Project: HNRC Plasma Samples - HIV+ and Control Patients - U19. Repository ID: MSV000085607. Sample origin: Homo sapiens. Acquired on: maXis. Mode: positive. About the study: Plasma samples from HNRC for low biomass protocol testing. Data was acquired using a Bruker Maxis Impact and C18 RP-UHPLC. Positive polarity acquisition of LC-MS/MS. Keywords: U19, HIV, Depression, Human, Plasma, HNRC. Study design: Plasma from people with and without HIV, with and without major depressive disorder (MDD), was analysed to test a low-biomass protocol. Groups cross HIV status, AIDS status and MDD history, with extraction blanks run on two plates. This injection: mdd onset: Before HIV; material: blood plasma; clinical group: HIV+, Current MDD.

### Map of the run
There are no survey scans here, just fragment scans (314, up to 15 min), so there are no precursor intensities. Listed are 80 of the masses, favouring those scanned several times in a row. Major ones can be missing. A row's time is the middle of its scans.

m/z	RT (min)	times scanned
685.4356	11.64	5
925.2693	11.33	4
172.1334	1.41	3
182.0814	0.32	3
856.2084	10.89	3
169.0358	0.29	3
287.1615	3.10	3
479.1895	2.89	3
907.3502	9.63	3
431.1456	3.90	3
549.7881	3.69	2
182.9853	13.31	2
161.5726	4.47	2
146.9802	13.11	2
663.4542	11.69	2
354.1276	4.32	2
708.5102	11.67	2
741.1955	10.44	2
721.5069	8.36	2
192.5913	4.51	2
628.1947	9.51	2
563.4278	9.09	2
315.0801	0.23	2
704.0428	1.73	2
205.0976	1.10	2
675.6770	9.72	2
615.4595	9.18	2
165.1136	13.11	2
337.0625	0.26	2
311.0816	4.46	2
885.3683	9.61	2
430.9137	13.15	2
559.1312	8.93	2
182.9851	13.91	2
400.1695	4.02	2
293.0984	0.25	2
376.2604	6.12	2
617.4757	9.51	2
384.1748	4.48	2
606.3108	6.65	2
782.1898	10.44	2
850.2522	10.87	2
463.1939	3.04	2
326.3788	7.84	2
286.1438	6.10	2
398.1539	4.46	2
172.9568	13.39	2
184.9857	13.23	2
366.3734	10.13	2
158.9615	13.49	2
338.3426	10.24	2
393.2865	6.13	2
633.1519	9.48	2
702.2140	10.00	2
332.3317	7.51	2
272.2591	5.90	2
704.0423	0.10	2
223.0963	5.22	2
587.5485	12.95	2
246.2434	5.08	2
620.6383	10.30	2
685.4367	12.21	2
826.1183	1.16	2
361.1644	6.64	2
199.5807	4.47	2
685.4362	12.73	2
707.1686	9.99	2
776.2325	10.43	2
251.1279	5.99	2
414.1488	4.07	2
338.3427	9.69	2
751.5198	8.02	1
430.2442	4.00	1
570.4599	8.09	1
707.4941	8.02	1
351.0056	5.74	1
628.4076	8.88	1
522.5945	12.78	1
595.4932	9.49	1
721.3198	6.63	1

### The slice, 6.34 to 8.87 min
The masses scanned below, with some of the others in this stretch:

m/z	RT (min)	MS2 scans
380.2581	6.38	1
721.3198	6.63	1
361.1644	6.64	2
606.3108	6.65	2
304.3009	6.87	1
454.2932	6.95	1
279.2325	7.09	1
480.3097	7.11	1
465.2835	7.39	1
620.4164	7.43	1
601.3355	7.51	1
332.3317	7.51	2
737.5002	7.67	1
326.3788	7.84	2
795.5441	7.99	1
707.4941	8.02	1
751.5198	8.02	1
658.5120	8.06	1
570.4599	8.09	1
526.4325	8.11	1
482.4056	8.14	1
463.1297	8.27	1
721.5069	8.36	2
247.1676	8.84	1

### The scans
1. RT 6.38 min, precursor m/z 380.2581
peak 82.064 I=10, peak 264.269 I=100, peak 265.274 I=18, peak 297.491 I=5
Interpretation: Ion formula probably C18H39NO5P+. This scan alone may not settle the call. Much of the strong signal is not assigned to this ion.

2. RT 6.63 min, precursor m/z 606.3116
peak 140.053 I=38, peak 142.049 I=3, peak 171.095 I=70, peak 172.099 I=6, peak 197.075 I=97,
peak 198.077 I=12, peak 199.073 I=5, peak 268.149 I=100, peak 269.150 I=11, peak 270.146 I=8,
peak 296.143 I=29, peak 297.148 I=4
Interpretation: Likely CC(C)c1nc(CN(C)C(=O)NC(C(=O)NC(Cc2ccccc2)CC2OC(=O)NC2Cc2ccccc2)C(C)C)cs1 (C33H43N5O4S, [M+H]+). Class: Carboxylic acids and derivatives.
Candidates for C33H43N5O4S [M+H]+, with the chance of each:
CC(C)c1nc(CN(C)C(=O)NC(C(=O)NC(Cc2ccccc2)CC2OC(=O)NC2Cc2ccccc2)C(C)C)cs1 (77%)
not listed (23%)
Peak formulas, by exact mass:
140.053 C7H10NS+ (*Cc1csc(C(C)C)n1)
171.095 C8H15N2S+ (*N(C)Cc1csc(C(C)C)n1)
197.075 C9H13N2OS+ (*C(=O)N(C)Cc1csc(C(C)C)n1)

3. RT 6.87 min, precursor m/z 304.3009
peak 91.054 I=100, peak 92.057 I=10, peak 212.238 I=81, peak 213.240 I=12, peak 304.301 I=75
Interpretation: Likely Benzododecinium, CCCCCCCCCCCC[N+](C)(C)Cc1ccccc1 or a close isomer (C21H38N, [M]+). This scan alone may not settle the call.
Peak formulas, by exact mass:
91.054 C7H7+
304.301 precursor

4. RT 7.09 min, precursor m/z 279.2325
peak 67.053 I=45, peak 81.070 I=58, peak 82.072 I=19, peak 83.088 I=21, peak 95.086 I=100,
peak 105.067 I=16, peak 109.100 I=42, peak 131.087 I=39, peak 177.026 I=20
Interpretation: Composition C18H31O2+; not identified further. This scan alone may not settle the call.
Peak formulas, by exact mass:
67.053 C5H7+
81.070 C6H9+ (C12H22O2 lost)
95.086 C7H11+ (C11H20O2 lost)
109.100 C8H13+ (C10H18O2 lost)

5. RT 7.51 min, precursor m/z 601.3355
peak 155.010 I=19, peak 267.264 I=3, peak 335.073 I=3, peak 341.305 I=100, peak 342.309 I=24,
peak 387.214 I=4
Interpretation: Likely the lipid LPI 18:0 (C27H53O12P, [M+H]+).
Peak formulas, by exact mass:
155.010 C3H8O5P+
341.305 C21H41O3+

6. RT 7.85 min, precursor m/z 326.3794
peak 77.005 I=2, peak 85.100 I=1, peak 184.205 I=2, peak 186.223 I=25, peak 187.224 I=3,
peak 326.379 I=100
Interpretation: Composition C22H48N+; not identified further. This scan alone may not settle the call.

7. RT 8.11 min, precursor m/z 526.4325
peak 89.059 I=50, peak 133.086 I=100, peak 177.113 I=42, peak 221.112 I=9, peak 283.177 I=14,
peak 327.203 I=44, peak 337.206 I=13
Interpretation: Ion C27H60NO8+, likely [M+NH4]+ of C27H56O8; structure open. This scan alone may not settle the call.
Candidates for C27H56O8 [M+NH4]+, with the chance of each:
CCCCCCCCCCCCCOCCOCCOCCOCCOCCOCCOCCO (16%)
CCCCCCCCCCCC(C)OCCOCCOCCOCCOCCOCCOCCO (in silico) (5%)
not listed (79%)

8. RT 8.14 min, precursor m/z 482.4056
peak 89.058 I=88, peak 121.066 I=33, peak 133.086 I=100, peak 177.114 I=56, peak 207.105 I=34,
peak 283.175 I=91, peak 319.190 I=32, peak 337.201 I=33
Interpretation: Ion formula probably C25H56NO7+. The call may need more than this one scan.

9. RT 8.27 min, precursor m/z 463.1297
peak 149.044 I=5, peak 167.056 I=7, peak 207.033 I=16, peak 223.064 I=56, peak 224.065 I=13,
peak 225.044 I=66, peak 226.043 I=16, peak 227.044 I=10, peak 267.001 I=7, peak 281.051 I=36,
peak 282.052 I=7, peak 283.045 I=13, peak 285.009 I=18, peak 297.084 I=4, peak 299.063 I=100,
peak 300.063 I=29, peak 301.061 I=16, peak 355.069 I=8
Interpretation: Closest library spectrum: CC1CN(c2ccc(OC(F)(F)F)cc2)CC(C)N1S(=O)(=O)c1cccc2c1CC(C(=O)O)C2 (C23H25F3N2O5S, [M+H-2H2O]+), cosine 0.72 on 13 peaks; too weak to name it.

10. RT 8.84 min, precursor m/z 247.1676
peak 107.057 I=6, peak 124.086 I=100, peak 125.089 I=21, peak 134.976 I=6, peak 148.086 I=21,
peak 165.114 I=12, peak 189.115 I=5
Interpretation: Ion formula probably C12H19N6+.
Peak formulas, by exact mass:
124.086 C6H10N3+ (C6H9N3 lost)
148.086 C8H10N3+ (C4H9N3 lost)
165.114 C8H13N4+ (C4H6N2 lost)

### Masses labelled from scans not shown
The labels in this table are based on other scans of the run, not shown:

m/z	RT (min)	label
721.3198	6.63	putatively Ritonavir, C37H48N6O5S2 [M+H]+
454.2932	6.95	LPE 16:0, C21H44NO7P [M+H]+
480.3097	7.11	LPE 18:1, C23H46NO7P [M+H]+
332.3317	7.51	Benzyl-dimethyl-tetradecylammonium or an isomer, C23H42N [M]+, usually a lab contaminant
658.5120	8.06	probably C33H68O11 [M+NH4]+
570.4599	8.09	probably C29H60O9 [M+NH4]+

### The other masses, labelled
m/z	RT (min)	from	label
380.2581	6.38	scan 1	tentatively C18H39NO5P+ (the spectrum may be mixed)
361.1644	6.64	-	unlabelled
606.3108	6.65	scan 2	likely CC(C)c1nc(CN(C)C(=O)NC(C(=O)NC(Cc2ccccc2)CC2OC(=O)NC2Cc2ccccc2)C(C)C)cs1, C33H43N5O4S [M+H]+
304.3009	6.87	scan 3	likely Benzododecinium or an isomer, C21H38N [M]+, usually a lab contaminant
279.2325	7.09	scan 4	probably C18H31O2+
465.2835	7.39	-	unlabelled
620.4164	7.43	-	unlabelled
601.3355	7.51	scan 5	likely LPI 18:0, C27H53O12P [M+H]+
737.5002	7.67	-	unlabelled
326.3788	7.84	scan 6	probably C22H48N+
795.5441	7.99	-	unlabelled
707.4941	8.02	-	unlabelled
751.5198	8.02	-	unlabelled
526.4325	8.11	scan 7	probably C27H56O8 [M+NH4]+
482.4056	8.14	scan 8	tentatively C25H56NO7+
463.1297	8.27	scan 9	unlabelled
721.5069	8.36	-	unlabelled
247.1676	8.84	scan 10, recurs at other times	tentatively C12H19N6+ (perhaps background, or a peak's tail)